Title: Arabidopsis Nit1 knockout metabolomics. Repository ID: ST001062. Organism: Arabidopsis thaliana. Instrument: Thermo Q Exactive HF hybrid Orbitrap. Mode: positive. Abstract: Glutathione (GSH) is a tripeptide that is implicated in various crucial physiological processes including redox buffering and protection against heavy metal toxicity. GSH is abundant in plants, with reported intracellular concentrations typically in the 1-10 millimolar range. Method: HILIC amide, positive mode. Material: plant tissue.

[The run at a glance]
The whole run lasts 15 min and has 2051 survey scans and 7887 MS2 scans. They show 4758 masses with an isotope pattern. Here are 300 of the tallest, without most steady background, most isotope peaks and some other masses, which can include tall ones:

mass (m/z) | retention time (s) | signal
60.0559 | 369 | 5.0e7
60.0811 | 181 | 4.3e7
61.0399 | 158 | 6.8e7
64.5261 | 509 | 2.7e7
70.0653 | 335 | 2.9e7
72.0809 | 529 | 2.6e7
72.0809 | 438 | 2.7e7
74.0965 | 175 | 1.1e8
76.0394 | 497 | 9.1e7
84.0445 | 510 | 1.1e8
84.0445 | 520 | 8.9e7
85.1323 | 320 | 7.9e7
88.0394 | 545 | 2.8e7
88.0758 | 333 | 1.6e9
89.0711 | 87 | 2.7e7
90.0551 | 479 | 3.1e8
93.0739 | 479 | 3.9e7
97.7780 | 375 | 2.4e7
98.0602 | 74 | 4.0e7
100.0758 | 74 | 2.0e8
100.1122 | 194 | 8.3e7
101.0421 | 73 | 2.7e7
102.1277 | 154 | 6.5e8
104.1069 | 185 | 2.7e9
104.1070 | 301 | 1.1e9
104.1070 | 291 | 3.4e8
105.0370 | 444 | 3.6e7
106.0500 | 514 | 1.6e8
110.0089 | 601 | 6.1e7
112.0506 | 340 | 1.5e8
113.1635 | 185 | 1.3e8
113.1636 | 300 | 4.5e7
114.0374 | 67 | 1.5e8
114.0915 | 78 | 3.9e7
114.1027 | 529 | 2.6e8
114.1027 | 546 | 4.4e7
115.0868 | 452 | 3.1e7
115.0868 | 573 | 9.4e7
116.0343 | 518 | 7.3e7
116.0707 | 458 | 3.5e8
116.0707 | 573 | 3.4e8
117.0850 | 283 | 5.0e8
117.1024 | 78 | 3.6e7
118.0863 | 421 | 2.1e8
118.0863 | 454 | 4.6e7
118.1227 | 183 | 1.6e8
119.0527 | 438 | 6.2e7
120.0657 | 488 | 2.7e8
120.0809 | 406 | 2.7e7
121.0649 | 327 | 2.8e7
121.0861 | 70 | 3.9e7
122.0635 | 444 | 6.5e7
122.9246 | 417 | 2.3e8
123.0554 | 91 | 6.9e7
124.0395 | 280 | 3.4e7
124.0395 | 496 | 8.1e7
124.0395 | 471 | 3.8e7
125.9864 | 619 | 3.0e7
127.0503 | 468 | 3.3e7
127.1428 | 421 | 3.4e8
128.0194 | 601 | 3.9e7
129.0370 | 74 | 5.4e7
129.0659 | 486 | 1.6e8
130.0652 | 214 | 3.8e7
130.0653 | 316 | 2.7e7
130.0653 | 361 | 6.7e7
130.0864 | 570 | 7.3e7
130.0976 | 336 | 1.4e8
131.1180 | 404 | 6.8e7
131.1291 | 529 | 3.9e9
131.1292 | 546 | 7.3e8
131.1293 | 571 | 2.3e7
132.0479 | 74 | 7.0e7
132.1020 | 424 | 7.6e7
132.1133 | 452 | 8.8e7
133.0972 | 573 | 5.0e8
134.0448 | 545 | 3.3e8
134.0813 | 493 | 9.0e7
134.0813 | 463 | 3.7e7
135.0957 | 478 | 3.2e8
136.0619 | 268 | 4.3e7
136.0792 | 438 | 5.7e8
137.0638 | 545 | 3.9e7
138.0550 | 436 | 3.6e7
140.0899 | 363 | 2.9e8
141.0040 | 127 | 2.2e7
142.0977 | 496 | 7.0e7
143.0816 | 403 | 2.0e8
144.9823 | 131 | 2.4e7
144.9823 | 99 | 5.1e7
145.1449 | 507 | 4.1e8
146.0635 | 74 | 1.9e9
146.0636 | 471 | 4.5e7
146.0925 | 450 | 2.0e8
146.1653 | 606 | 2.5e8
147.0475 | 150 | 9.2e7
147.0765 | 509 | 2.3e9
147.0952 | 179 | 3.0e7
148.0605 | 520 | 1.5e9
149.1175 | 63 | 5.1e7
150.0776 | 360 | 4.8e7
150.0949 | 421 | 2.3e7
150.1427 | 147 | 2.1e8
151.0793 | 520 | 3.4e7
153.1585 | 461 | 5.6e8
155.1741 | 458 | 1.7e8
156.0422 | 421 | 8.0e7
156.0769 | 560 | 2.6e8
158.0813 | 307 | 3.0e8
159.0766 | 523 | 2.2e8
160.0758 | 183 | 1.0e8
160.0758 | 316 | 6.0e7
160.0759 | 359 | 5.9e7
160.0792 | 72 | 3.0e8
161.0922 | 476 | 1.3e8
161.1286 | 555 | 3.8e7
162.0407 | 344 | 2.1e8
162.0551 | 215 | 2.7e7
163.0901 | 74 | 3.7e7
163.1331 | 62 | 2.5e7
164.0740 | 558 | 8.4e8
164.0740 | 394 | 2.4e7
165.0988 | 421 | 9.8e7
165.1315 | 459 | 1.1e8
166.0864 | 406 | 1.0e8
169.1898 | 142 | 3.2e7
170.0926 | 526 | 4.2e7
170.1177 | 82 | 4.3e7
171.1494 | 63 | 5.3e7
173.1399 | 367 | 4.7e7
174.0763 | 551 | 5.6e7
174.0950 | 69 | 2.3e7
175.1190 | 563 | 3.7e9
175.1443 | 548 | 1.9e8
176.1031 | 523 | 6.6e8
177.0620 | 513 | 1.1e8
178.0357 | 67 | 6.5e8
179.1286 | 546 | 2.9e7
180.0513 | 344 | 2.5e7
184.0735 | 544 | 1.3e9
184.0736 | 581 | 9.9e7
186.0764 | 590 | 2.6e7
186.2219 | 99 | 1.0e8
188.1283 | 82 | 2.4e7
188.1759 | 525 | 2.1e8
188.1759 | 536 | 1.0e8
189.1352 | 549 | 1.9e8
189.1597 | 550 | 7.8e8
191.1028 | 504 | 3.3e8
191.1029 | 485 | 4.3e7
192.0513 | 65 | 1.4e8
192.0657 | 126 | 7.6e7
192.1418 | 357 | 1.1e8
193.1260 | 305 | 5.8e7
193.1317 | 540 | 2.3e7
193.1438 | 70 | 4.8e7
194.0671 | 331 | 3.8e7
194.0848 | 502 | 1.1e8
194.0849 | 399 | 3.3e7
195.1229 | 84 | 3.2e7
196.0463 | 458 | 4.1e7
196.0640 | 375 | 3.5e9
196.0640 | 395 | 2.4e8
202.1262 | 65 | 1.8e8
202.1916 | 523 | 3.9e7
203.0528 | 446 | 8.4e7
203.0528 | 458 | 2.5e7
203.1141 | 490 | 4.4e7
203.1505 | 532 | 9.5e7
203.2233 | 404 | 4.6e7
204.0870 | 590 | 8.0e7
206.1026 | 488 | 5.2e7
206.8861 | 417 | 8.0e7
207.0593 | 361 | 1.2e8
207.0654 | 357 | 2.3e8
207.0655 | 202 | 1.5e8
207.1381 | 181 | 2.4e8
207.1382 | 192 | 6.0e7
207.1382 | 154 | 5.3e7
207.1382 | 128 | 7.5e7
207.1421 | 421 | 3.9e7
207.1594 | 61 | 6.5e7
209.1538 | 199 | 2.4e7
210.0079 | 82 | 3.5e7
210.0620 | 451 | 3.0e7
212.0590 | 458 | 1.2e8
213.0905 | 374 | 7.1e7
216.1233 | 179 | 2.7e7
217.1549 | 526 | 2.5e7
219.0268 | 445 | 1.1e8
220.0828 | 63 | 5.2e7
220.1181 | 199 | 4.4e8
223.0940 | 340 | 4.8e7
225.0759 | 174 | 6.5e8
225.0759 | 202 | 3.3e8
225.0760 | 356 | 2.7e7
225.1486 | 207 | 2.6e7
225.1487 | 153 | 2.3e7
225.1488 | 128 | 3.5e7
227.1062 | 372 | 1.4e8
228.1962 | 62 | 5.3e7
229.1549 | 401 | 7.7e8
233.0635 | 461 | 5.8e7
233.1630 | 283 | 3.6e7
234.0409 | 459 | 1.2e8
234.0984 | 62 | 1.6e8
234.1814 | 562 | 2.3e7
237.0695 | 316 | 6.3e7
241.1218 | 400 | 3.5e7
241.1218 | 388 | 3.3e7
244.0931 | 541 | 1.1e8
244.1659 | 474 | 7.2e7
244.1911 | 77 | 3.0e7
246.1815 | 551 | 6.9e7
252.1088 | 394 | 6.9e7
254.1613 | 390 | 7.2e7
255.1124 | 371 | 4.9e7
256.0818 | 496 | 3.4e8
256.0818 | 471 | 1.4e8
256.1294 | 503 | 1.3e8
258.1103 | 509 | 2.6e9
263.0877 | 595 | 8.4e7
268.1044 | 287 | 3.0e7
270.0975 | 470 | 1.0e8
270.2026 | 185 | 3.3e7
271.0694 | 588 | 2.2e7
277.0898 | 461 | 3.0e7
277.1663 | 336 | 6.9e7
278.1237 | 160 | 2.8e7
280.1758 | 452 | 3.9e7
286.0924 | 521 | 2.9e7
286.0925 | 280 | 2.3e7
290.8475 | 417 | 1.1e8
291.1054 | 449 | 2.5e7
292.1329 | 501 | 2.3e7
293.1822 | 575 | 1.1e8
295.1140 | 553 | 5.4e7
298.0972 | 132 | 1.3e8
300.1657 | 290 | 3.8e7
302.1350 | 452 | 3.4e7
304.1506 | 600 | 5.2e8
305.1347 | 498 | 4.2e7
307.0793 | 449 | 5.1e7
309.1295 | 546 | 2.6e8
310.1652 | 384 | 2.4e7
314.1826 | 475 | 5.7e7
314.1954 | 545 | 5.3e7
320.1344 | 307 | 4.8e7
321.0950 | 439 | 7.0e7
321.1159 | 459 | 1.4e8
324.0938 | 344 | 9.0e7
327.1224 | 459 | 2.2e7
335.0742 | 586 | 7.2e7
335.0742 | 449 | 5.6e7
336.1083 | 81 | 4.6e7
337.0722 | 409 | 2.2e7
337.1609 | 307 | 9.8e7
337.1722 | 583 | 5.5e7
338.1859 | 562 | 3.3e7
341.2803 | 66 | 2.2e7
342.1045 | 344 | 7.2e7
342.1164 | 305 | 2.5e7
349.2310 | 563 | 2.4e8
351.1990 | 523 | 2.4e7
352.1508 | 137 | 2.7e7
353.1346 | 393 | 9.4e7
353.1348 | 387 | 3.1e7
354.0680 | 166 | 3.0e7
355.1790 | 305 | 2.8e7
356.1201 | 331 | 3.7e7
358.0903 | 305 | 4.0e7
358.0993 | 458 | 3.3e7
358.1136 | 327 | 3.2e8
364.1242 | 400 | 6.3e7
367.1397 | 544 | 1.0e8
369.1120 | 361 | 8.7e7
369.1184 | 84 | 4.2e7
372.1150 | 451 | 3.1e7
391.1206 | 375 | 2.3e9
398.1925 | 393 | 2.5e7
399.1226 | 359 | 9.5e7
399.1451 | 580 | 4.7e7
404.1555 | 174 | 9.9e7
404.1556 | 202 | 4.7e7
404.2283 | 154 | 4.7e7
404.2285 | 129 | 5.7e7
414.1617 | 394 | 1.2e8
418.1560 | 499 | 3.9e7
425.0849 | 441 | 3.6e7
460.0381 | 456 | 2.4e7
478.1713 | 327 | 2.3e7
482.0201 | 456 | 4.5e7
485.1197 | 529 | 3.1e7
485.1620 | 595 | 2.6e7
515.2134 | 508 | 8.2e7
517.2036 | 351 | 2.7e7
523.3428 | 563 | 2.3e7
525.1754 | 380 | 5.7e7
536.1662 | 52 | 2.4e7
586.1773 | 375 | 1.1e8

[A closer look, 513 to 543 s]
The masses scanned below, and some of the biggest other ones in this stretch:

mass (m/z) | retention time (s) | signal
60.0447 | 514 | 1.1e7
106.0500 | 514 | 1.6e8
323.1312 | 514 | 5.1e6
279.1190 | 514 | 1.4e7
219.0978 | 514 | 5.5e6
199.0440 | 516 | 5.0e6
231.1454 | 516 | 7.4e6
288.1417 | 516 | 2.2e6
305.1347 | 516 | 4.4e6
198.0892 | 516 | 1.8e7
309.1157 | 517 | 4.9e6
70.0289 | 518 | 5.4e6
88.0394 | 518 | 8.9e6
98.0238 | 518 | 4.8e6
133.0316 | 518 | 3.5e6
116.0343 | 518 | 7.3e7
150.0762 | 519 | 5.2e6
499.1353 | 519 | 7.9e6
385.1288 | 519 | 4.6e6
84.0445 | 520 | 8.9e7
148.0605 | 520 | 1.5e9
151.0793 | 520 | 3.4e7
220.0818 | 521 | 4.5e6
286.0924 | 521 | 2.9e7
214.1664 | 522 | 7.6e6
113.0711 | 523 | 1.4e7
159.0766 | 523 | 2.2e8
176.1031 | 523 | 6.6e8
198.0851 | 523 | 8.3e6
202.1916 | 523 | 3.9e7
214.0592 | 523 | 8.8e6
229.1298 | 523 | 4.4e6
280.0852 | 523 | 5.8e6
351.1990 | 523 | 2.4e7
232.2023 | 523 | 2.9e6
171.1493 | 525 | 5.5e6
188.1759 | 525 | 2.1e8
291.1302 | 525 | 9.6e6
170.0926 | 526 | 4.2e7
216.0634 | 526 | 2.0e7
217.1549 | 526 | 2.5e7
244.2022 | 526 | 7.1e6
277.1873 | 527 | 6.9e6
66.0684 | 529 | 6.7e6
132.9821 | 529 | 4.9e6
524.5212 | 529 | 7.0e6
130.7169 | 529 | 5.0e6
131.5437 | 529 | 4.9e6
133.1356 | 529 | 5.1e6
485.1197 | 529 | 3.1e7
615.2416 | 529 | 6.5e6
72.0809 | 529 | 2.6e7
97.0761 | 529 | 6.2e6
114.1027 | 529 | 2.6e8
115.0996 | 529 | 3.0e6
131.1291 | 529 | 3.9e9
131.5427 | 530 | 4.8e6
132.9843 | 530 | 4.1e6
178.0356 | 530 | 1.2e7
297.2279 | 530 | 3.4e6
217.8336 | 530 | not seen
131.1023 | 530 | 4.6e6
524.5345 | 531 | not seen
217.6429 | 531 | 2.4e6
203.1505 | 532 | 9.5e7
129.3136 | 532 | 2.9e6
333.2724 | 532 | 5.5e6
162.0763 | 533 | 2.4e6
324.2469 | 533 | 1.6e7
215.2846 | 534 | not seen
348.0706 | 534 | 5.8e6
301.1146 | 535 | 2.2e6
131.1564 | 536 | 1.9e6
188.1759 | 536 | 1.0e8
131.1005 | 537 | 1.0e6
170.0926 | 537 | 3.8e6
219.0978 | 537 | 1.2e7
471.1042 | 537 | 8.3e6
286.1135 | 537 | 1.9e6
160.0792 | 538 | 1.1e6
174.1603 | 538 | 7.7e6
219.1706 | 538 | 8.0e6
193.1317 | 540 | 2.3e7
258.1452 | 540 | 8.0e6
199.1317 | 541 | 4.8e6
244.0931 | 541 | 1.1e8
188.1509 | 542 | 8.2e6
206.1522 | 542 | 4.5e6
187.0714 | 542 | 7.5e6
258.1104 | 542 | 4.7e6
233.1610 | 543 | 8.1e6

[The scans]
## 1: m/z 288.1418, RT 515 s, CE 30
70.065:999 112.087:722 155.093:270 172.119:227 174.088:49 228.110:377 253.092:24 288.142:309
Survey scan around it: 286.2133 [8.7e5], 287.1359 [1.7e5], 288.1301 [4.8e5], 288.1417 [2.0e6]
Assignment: By mass alone: 172.119 C6H14N5O+, 155.093 C6H11N4O+, 112.087 C5H10N3+, 70.065 C4H8N+. Often a marker: 70.065 (proline immonium); isomers are possible. No confident formula. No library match.

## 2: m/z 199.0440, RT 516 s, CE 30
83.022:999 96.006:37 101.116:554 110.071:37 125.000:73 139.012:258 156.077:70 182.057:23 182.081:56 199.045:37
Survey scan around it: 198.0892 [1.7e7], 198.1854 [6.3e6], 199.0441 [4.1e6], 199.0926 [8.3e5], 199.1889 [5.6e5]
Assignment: [M+Na]+ of C4H8N4O4, probably Allantoic acid, NC(=O)NC(NC(N)=O)C(=O)O. Confidence 0.87. Class: Carboxylic acids and derivatives.
Peaks: m/z 139.012 C3H4N2NaO3+ (loss of CH4N2O); m/z 199.045 C4H8N4NaO4+ (precursor)
Ranked candidates for C4H8N4O4 [M+Na]+: Allantoic acid, NC(=O)NC(NC(N)=O)C(=O)O 0.87; none of these 0.13

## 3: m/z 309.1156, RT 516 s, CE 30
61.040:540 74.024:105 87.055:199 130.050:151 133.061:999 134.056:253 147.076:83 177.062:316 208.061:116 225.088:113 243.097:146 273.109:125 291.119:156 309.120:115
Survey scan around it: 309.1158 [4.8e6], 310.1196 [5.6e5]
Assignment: By mass alone: 147.076 C5H11N2O3+, 130.050 C5H8NO3+, 87.055 C3H7N2O+, 74.024 C2H4NO2+. No confident formula. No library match.

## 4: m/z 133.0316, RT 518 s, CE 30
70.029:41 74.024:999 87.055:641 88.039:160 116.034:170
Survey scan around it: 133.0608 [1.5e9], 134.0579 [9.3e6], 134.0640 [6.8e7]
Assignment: By mass alone: 87.055 C3H7N2O+. No confident formula. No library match. The spectrum may be mixed.

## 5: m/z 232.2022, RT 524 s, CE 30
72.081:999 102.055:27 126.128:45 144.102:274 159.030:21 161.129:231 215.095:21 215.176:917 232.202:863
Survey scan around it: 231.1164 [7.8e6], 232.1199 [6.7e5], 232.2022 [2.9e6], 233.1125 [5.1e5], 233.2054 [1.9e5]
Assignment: C11H26N3O2+; most likely C11H25N3O2 as [M+H]+. No structure assigned. Confidence 0.99.
Peaks: m/z 72.081 C4H10N+ (loss of C7H16N2O2); m/z 126.128 C8H16N+ (loss of C3H10N2O2); m/z 144.102 C7H14NO2+ (loss of C4H12N2); m/z 161.129 C7H17N2O2+ (loss of C4H9N); m/z 215.176 C11H23N2O2+ (loss of NH3); m/z 232.202 C11H26N3O2+ (precursor)
Ranked candidates for C11H25N3O2 [M+H]+: CC(O)C(=O)NCCCCNCCCCN (in silico) 0.17; none of these 0.83

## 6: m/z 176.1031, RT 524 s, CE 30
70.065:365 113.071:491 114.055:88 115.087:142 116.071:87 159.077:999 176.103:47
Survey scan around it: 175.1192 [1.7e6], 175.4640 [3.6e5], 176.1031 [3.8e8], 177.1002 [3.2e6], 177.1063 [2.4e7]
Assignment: Putatively Citrulline (C6H13N3O3, [M+H]+): NC(=O)NCCCC(N)C(=O)O. Class: Organic acids and derivatives / Carboxylic acids and derivatives.
Peaks: m/z 70.065 C4H8N+ (loss of C2H6N2O3); m/z 113.071 C5H9N2O+ (loss of CH5NO2); m/z 114.055 C5H8NO2+ (loss of CH6N2O); m/z 115.087 C5H11N2O+ (loss of CH3NO2); m/z 116.071 C5H10NO2+ (*CCCC(N)C(=O)O); m/z 159.077 C6H11N2O3+ (loss of NH3); m/z 176.103 C6H14N3O3+ (precursor)

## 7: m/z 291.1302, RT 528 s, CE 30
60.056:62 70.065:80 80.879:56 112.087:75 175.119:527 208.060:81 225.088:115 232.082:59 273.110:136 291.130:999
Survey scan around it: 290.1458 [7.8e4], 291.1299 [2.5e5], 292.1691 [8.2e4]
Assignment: C10H19N4O6+; most likely C10H18N4O6 as [M+H]+. No structure assigned. Confidence 0.93. Class: Carboxylic acids and derivatives. A better scan would help confirm this.
Peaks: m/z 70.065 C4H8N+; m/z 112.087 C5H10N3+ (loss of C5H9NO6); m/z 175.119 C6H15N4O2+ (loss of C4H4O4); m/z 232.082 C9H14NO6+ (loss of CH5N3); m/z 291.130 C10H19N4O6+ (precursor)

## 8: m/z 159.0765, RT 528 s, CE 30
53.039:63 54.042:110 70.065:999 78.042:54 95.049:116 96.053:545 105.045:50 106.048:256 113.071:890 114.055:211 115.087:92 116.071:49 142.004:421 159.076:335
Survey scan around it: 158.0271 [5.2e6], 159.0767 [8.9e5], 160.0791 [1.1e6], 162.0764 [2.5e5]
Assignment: Appears at about the same time as scan 6, and together they fit one molecule, C6H13N3O3, as [M+H]+ there and [M+H-NH3]+ here. Without that clue: Losses from the precursor: CH3NO to 114.055, CH2O2 to 113.071. By mass alone: 115.087 C5H11N2O+, 114.055 C5H8NO2+, 113.071 C5H9N2O+, 95.049 C6H7O+, 70.065 C4H8N+, 53.039 C4H5+. Often a marker: 70.065 (proline immonium); isomers are possible. No confident formula. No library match.

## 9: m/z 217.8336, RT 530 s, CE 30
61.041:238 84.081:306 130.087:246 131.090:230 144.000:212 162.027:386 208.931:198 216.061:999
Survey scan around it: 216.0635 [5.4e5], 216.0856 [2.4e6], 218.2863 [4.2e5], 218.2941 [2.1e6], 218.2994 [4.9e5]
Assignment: No confident formula. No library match.

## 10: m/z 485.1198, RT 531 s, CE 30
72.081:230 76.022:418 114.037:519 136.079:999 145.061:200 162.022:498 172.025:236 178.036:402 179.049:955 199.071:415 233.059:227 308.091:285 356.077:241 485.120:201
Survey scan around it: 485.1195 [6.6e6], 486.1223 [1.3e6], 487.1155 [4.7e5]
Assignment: [M+H]+ of C16H28N4O7S3; a weak lead is Sulforaphane-glutathione, C[S+]([O-])CCCCN=C(S)SCC(NC(=O)CCC(N)C(=O)O)C(=O)NCC(=O)O or something close to it. Confidence 0.68. Class: Carboxylic acids and derivatives.
Peaks: m/z 72.081 C4H10N+; m/z 76.022 C2H6NS+; m/z 114.037 C5H8NS+; m/z 136.079 C5H14NOS+; m/z 145.061 C5H9N2O3+; m/z 162.022 C5H8NO3S+; m/z 199.071 C8H11N2O4+; m/z 308.091 C10H18N3O6S+ (loss of C6H11NOS2); m/z 356.077 C11H22N3O4S3+ (loss of C5H7NO3); m/z 485.120 C16H29N4O7S3+ (precursor)

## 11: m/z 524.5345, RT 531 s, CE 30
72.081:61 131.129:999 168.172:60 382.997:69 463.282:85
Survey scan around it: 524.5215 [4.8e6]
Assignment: By mass alone: 131.129 C5H15N4+, 72.081 C4H10N+. No confident formula. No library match.

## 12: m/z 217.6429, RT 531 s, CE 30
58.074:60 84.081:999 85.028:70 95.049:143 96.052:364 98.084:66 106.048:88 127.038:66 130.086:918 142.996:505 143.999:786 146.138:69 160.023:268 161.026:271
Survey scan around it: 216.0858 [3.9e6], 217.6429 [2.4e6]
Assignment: No confident formula. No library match.

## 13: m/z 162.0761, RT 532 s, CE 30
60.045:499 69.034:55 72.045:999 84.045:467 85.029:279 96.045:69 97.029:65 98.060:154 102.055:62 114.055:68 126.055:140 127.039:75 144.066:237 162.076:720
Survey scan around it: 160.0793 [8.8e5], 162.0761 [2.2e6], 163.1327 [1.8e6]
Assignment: [M+H-H2O]+ of C6H13NO5; a weak lead is 2-amino-3,4,5,6-tetrahydroxyhexanal, NC(C=O)C(O)C(O)C(O)CO or something close to it. Confidence 0.59. Class: Organooxygen compounds.
Peaks: m/z 60.045 C2H6NO+ (loss of C4H6O3); m/z 69.034 C4H5O+ (loss of C2H7NO3); m/z 72.045 C3H6NO+ (loss of C3H6O3); m/z 84.045 C4H6NO+ (loss of C2H6O3); m/z 85.029 C4H5O2+ (loss of C2H7NO2); m/z 96.045 C5H6NO+; m/z 97.029 C5H5O2+; m/z 98.060 C5H8NO+ (loss of CH2O2 + H2O); m/z 102.055 C4H8NO2+ (loss of C2H4O2); m/z 114.055 C5H8NO2+ (loss of CH4O2); m/z 126.055 C6H8NO2+ (loss of 2 H2O); m/z 127.039 C6H7O3+ (loss of H2O + NH3); m/z 144.066 C6H10NO3+ (loss of H2O); m/z 162.076 C6H12NO4+ (precursor)

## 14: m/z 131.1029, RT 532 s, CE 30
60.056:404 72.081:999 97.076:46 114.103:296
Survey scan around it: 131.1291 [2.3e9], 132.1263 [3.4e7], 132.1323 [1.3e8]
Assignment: No confident formula. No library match. The spectrum may be mixed.

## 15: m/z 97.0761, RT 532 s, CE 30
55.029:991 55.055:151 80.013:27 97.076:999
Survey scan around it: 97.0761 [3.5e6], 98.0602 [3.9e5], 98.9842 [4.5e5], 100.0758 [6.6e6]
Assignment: [M+H]+ of C5H8N2; best candidate, uncertain: Pyrrolidine-1-carbonitrile, N#CN1CCCC1. Confidence 0.56.
Peaks: m/z 55.029 C2H3N2+ (loss of C3H6); m/z 55.055 C4H7+ (loss of CH2N2); m/z 97.076 C5H9N2+ (precursor)
Ranked candidates for C5H8N2 [M+H]+: Pyrrolidine-1-carbonitrile, N#CN1CCCC1 0.56; 3-methylazetidine-1-carbonitrile, CC1CN(C#N)C1 0.12; none of these 0.32

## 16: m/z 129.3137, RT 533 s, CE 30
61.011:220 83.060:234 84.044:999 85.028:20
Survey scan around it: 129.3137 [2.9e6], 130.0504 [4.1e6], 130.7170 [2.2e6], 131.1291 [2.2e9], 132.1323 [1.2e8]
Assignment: No confident formula. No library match.

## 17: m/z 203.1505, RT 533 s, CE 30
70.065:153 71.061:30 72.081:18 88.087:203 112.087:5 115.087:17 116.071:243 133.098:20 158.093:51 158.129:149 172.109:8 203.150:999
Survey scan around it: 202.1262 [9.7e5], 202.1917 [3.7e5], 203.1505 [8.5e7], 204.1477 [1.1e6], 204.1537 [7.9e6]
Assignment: Composition C8H19N4O2+; not identified further. Confidence 1.00. Class: Carboxylic acids and derivatives.
Peaks: m/z 70.065 C4H8N+ (loss of C4H11N3O2); m/z 71.061 C3H7N2+ (loss of C5H12N2O2); m/z 72.081 C4H10N+ (loss of C4H9N3O2); m/z 88.087 C3H10N3+ (loss of C5H9NO2); m/z 115.087 C5H11N2O+ (loss of C3H8N2O); m/z 116.071 C5H10NO2+ (loss of C3H9N3); m/z 133.098 C5H13N2O2+ (loss of C3H6N2); m/z 158.093 C6H12N3O2+ (loss of C2H7N); m/z 158.129 C7H16N3O+ (loss of CH3NO); m/z 203.150 C8H19N4O2+ (precursor)

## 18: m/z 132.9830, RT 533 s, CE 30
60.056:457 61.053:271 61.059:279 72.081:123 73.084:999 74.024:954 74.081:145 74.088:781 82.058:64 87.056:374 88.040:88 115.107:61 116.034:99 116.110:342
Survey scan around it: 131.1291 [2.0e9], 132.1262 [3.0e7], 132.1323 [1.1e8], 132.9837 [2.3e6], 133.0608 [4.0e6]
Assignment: No confident formula. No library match. The spectrum may be mixed.

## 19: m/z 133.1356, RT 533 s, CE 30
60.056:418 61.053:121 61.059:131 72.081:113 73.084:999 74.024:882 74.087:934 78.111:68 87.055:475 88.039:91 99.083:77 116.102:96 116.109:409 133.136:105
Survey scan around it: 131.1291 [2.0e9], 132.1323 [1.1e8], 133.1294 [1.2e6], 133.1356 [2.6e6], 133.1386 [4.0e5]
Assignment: Losses from the precursor: NH3 to 116.109. By mass alone: 72.081 C4H10N+. No confident formula. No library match. The spectrum may be mixed.

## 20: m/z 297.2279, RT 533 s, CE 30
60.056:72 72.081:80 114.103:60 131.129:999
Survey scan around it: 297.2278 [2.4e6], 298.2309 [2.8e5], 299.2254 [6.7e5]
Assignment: By mass alone: 131.129 C5H15N4+, 114.103 C5H12N3+, 72.081 C4H10N+. No confident formula. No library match.

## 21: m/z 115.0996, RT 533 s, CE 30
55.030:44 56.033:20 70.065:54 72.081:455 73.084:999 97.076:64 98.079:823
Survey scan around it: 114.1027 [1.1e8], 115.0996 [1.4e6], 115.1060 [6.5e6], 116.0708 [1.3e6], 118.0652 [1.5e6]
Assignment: By mass alone: 72.081 C4H10N+, 70.065 C4H8N+. No confident formula. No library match. The spectrum may be mixed.

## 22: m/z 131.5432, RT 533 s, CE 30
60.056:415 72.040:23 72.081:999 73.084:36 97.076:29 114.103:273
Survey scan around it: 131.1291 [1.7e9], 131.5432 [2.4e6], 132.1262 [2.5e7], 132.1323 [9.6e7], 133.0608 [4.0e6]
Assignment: No confident formula. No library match. The spectrum may be mixed.

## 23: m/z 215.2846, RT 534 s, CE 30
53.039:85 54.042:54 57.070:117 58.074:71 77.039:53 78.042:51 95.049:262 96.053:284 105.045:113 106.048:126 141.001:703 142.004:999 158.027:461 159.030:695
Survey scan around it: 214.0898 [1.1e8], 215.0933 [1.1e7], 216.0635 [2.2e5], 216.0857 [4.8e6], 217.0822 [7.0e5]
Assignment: No confident formula. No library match.

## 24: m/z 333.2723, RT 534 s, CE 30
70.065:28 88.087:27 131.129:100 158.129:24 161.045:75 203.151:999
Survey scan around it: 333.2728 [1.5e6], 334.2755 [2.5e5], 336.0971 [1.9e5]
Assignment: By mass alone: 131.129 C5H15N4+. No confident formula. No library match.

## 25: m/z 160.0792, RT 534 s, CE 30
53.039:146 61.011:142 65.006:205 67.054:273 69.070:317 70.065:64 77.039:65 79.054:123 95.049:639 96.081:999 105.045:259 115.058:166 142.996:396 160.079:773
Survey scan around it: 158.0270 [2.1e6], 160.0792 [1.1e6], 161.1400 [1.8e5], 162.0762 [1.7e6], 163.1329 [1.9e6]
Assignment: [M+H]+ of C7H13NOS; best candidate, uncertain: 6-methylsulfinylhexanenitrile, C[S+]([O-])CCCCCC#N. Confidence 0.52.
Peaks: m/z 53.039 C4H5+ (loss of C3H9NOS); m/z 61.011 C2H5S+ (loss of C5H9NO); m/z 65.006 CH5OS+ (loss of C6H9N); m/z 67.054 C5H7+ (loss of C2H7NOS); m/z 69.070 C5H9+ (loss of C2H5NOS); m/z 70.065 C4H8N+ (loss of C3H6OS); m/z 77.039 C6H5+; m/z 79.054 C6H7+; m/z 95.049 C6H7O+; m/z 96.081 C6H10N+ (loss of CH4OS); m/z 115.058 C6H11S+ (loss of CH3NO); m/z 160.079 C7H14NOS+ (precursor)
Ranked candidates for C7H13NOS [M+H]+: 6-methylsulfinylhexanenitrile, C[S+]([O-])CCCCCC#N 0.52; 6-(methylthio)hexanenitrile oxide, CSCCCCCC#[N+][O-] 0.07; none of these 0.41

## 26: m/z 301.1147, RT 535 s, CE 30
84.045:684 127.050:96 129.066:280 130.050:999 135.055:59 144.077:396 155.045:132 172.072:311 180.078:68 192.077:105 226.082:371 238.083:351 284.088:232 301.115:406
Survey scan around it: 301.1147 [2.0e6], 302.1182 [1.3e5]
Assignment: C11H17N4O6+; most likely C11H16N4O6 as [M+H]+. No structure assigned. Confidence 0.85. Class: Carboxylic acids and derivatives.
Peaks: m/z 84.045 C4H6NO+; m/z 127.050 C5H7N2O2+ (loss of C6H10N2O4); m/z 129.066 C5H9N2O2+ (loss of C6H8N2O4); m/z 130.050 C5H8NO3+ (loss of C6H9N3O3); m/z 135.055 C7H7N2O+ (loss of C4H10N2O5); m/z 144.077 C5H10N3O2+ (loss of C6H7NO4); m/z 155.045 C6H7N2O3+ (loss of C5H10N2O3); m/z 172.072 C6H10N3O3+ (loss of C5H7NO3); m/z 192.077 C9H10N3O2+ (loss of C2H7NO4); m/z 226.082 C9H12N3O4+ (loss of C2H5NO2); m/z 238.083 C10H12N3O4+ (loss of CH5NO2); m/z 284.088 C11H14N3O6+ (loss of NH3); m/z 301.115 C11H17N4O6+ (precursor)
Ranked candidates for C11H16N4O6 [M+H]+: N#CCC(NC(=O)CCC(N)C(=O)O)C(=O)NCC(=O)O (in silico) 0.11; none of these 0.89

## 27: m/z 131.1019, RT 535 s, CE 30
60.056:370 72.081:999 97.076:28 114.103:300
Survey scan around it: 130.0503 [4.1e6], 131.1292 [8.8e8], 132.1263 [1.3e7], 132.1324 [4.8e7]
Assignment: No confident formula. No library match. The spectrum may be mixed.

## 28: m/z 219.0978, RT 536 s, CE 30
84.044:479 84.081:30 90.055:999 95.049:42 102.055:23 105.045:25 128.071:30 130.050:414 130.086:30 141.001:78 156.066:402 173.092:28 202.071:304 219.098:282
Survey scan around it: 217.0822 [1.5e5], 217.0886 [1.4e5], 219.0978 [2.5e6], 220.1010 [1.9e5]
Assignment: [M+H]+ of C8H14N2O5, probably gamma-glutamyl-beta-alanine, NC(CCC(=O)NCCC(=O)O)C(=O)O. Confidence 0.78. Class: Carboxylic acids and derivatives.
Peaks: m/z 84.044 C4H6NO+ (loss of C4H9NO4); m/z 90.055 C3H8NO2+ (loss of C5H7NO3); m/z 95.049 C6H7O+ (loss of C2H8N2O4); m/z 130.050 C5H8NO3+ (loss of C3H7NO2); m/z 156.066 C7H10NO3+ (loss of CH5NO2); m/z 202.071 C8H12NO5+ (loss of NH3); m/z 219.098 C8H15N2O5+ (precursor)
Ranked candidates for C8H14N2O5 [M+H]+: gamma-glutamyl-beta-alanine, NC(CCC(=O)NCCC(=O)O)C(=O)O 0.78; CC(NC(=O)CCC(N)C(=O)O)C(=O)O 0.04; none of these 0.18

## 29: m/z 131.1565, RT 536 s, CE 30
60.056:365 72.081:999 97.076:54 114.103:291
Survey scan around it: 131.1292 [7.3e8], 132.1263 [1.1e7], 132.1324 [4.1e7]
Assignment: No confident formula. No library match. The spectrum may be mixed.

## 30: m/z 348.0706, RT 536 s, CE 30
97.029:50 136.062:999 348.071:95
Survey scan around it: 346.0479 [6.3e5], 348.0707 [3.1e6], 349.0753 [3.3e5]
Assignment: [M+H]+ of C10H14N5O7P; a weak lead is adenosine 5'-monophosphate, Nc1ncnc2c1ncn2C1OC(COP(=O)(O)O)C(O)C1O or something close to it. Confidence 0.63.
Peaks: m/z 97.029 C5H5O2+; m/z 136.062 C5H6N5+; m/z 348.071 C10H15N5O7P+ (precursor)
Ranked candidates for C10H14N5O7P [M+H]+: adenosine 5'-monophosphate, Nc1ncnc2c1ncn2C1OC(COP(=O)(O)O)C(O)C1O 0.48; 2'-Adenylic acid, Nc1ncnc2c1ncn2C1OC(CO)C(O)C1OP(=O)(O)O 0.06; 3'-AMP, Nc1ncnc2c1ncn2C1OC(CO)C(OP(=O)(O)O)C1O 0.04; Alpha-adenosine monophosphate, Nc1ncnc2ncn(C3OC(COP(=O)(O)O)C(O)C3O)c12 0.03; none of these 0.39

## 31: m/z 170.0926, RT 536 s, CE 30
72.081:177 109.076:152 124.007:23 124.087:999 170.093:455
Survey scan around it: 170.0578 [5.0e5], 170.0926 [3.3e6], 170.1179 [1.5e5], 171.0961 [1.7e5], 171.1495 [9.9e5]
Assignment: [M+H]+ of C7H11N3O2, probably 1-Methyl-L-histidine, Cn1cnc(CC(N)C(=O)O)c1. Confidence 0.79.
Peaks: m/z 72.081 C4H10N+ (loss of C3H2N2O2); m/z 109.076 C6H9N2+ (loss of CH3NO2); m/z 124.087 C6H10N3+ (loss of CH2O2); m/z 170.093 C7H12N3O2+ (precursor)
Ranked candidates for C7H11N3O2 [M+H]+: 1-Methyl-L-histidine, Cn1cnc(CC(N)C(=O)O)c1 0.79; 3-methylhistidine, Cn1cncc1CC(N)C(=O)O 0.04; none of these 0.17

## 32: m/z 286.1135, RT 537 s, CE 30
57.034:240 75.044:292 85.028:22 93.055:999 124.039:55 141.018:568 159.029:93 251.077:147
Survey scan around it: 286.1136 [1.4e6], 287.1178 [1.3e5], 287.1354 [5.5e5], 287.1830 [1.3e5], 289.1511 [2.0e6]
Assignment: C9H20NO9+; most likely C9H16O9 as [M+NH4]+. No structure assigned. Confidence 0.99.
Peaks: m/z 57.034 C3H5O+; m/z 75.044 C3H7O2+; m/z 93.055 C3H9O3+ (loss of C6H11NO6); m/z 141.018 C6H5O4+; m/z 159.029 C6H7O5+; m/z 251.077 C9H15O8+ (loss of H2O + NH3)

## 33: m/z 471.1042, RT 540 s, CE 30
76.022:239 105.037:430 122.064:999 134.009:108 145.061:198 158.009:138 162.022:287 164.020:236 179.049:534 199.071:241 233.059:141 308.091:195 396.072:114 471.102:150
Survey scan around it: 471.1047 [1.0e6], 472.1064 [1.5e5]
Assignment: [M+H]+ of C15H26N4O7S3; a weak lead is Iberin-glutathione, C[S+]([O-])CCCN=C(S)SCC(NC(=O)CCC(N)C(=O)O)C(=O)NCC(=O)O or something close to it. Confidence 0.51. Class: Carboxylic acids and derivatives.
Peaks: m/z 76.022 C2H6NS+; m/z 105.037 C4H9OS+; m/z 122.064 C4H12NOS+; m/z 145.061 C5H9N2O3+; m/z 162.022 C5H8NO3S+; m/z 199.071 C8H11N2O4+; m/z 233.059 C8H13N2O4S+; m/z 308.091 C10H18N3O6S+ (loss of C5H9NOS2); m/z 396.072 C13H22N3O5S3+ (loss of C2H5NO2); m/z 471.102 C15H27N4O7S3+ (precursor)
Ranked candidates for C15H26N4O7S3 [M+H]+: Iberin-glutathione, C[S+]([O-])CCCN=C(S)SCC(NC(=O)CCC(N)C(=O)O)C(=O)NCC(=O)O 0.38; none of these 0.62

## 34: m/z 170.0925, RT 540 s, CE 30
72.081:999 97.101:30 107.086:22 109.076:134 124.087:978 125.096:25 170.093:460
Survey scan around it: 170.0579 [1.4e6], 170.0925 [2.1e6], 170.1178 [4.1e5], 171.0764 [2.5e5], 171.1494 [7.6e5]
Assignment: [M+H]+ of C7H11N3O2, probably 1-Methyl-L-histidine, Cn1cnc(CC(N)C(=O)O)c1. Confidence 0.75.
Peaks: m/z 72.081 C4H10N+ (loss of C3H2N2O2); m/z 109.076 C6H9N2+ (loss of CH3NO2); m/z 124.087 C6H10N3+ (loss of CH2O2); m/z 170.093 C7H12N3O2+ (precursor)
Ranked candidates for C7H11N3O2 [M+H]+: 1-Methyl-L-histidine, Cn1cnc(CC(N)C(=O)O)c1 0.75; 3-methylhistidine, Cn1cncc1CC(N)C(=O)O 0.04; none of these 0.21

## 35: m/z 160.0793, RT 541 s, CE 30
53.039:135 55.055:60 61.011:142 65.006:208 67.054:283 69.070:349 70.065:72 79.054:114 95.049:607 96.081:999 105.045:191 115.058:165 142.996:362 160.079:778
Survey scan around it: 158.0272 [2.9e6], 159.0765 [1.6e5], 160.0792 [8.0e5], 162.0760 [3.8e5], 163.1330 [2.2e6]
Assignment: [M+H]+ of C7H13NOS; best candidate, uncertain: 6-methylsulfinylhexanenitrile, C[S+]([O-])CCCCCC#N. Confidence 0.52.
Peaks: m/z 53.039 C4H5+ (loss of C3H9NOS); m/z 55.055 C4H7+ (loss of C3H7NOS); m/z 61.011 C2H5S+ (loss of C5H9NO); m/z 65.006 CH5OS+ (loss of C6H9N); m/z 67.054 C5H7+ (loss of C2H7NOS); m/z 69.070 C5H9+ (loss of C2H5NOS); m/z 70.065 C4H8N+ (loss of C3H6OS); m/z 79.054 C6H7+; m/z 95.049 C6H7O+; m/z 96.081 C6H10N+ (loss of CH4OS); m/z 115.058 C6H11S+ (loss of CH3NO); m/z 160.079 C7H14NOS+ (precursor)
Ranked candidates for C7H13NOS [M+H]+: 6-methylsulfinylhexanenitrile, C[S+]([O-])CCCCCC#N 0.52; 6-(methylthio)hexanenitrile oxide, CSCCCCCC#[N+][O-] 0.07; none of these 0.41

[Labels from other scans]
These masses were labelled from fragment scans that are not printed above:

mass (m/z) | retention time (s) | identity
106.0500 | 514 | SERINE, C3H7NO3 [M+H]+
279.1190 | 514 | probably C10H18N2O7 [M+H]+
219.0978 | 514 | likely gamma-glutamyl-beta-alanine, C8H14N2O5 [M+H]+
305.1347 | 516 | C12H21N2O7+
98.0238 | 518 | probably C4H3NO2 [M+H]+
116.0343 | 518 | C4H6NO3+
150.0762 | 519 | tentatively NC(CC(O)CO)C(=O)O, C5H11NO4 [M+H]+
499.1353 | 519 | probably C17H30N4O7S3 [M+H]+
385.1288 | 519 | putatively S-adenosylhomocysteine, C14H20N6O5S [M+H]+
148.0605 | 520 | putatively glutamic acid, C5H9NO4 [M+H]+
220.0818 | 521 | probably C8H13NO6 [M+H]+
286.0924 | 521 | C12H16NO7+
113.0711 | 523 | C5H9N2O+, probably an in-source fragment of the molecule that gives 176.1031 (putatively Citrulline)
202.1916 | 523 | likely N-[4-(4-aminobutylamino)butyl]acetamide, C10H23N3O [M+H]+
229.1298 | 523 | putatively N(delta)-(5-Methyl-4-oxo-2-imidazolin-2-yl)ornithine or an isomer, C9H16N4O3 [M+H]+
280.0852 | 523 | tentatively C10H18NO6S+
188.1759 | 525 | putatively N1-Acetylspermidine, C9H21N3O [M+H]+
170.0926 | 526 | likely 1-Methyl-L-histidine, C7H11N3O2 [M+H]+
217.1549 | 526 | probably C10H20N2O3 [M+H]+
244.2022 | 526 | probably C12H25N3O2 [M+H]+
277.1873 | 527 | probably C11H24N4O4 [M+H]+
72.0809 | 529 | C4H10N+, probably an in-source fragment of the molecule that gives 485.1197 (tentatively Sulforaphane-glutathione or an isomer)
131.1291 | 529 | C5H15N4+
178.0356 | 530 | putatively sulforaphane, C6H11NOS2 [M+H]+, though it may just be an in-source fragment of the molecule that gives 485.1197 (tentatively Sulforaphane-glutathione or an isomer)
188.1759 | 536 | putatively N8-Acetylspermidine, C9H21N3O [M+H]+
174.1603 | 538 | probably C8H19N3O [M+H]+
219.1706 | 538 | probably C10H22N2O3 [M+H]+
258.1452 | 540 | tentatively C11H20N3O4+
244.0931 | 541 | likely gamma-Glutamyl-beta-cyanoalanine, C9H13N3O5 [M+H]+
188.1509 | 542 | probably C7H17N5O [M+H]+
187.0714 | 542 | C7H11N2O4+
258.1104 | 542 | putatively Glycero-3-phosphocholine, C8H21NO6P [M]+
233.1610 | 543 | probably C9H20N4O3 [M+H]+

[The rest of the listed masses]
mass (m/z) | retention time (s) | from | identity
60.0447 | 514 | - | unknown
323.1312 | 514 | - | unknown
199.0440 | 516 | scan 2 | likely Allantoic acid, C4H8N4O4 [M+Na]+
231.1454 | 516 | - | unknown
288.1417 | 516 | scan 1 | unknown
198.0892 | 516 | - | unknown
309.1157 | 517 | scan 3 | unknown
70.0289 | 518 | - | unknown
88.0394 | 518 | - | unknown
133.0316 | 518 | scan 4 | unknown
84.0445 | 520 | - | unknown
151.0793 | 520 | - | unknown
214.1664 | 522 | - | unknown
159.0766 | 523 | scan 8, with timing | probably [M+H-NH3]+ of the molecule that gives 176.1031 (putatively Citrulline)
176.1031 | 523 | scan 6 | putatively Citrulline, C6H13N3O3 [M+H]+
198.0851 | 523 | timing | probably [M+Na]+ of the molecule that gives 176.1031 (putatively Citrulline)
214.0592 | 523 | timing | probably [M+K]+ of the molecule that gives 176.1031 (putatively Citrulline)
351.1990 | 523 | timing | probably [2M+H]+ of the molecule that gives 176.1031 (putatively Citrulline)
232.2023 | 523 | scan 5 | probably C11H25N3O2 [M+H]+
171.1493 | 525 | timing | probably [M+H-NH3]+ of the molecule that gives 188.1759 (putatively N1-Acetylspermidine)
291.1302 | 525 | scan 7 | probably C10H18N4O6 [M+H]+
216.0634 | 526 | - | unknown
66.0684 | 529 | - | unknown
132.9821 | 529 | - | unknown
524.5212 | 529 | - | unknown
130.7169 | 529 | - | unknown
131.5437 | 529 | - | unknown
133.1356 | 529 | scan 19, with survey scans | probably an isotope peak of 131.1291
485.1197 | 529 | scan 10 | tentatively Sulforaphane-glutathione or an isomer, C16H28N4O7S3 [M+H]+
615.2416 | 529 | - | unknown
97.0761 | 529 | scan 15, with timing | tentatively Pyrrolidine-1-carbonitrile, C5H8N2 [M+H]+, though it may just be [M+H-NH3]+ of the molecule that gives 131.1291 (C5H11N3)
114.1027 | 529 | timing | probably [M+NH4]+ of the molecule that gives 97.0761 (tentatively Pyrrolidine-1-carbonitrile)
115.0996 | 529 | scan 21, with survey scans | probably an isotope peak of 114.1027
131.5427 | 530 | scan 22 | unknown
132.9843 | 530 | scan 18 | unknown
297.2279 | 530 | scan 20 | unknown
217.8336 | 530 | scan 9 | unknown
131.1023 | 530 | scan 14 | unknown
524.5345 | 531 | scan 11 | unknown
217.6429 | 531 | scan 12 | unknown
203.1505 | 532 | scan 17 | C8H19N4O2+
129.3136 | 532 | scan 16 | unknown
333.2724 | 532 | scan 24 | unknown
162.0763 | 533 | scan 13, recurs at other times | tentatively 2-amino-3,4,5,6-tetrahydroxyhexanal or an isomer, C6H13NO5 [M+H-H2O]+ (perhaps background, or a peak's tail)
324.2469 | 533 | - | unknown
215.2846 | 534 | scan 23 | unknown
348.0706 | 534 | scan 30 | tentatively adenosine 5'-monophosphate or an isomer, C10H14N5O7P [M+H]+
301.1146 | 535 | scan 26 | probably C11H16N4O6 [M+H]+
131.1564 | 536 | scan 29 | unknown
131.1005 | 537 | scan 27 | unknown
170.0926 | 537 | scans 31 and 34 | likely 1-Methyl-L-histidine, C7H11N3O2 [M+H]+
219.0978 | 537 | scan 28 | likely gamma-glutamyl-beta-alanine, C8H14N2O5 [M+H]+
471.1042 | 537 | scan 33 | tentatively Iberin-glutathione or an isomer, C15H26N4O7S3 [M+H]+
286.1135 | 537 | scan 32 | probably C9H16O9 [M+NH4]+
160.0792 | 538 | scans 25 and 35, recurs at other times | tentatively 6-methylsulfinylhexanenitrile, C7H13NOS [M+H]+ (perhaps background, or a peak's tail)
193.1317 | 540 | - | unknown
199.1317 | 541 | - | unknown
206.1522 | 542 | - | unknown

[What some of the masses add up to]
- At 523 s, 6 masses probably come from one molecule, putatively Citrulline (C6H13N3O3): 176.1031 [M+H]+, 198.0851 [M+Na]+, 214.0592 [M+K]+, 351.1990 [2M+H]+, 159.0766 [M+H-NH3]+ and 113.0711 fragment.
- At 525 s, 2 masses probably come from one molecule, putatively N1-Acetylspermidine (C9H21N3O): 188.1759 [M+H]+ and 171.1493 [M+H-NH3]+.
- At 529 s, 2 masses probably come from one molecule, tentatively Sulforaphane-glutathione or an isomer (C16H28N4O7S3): 485.1197 [M+H]+ and 72.0809 fragment.
- At 529 s, 2 masses probably come from one molecule, tentatively Pyrrolidine-1-carbonitrile (C5H8N2): 97.0761 [M+H]+ and 114.1027 [M+NH4]+.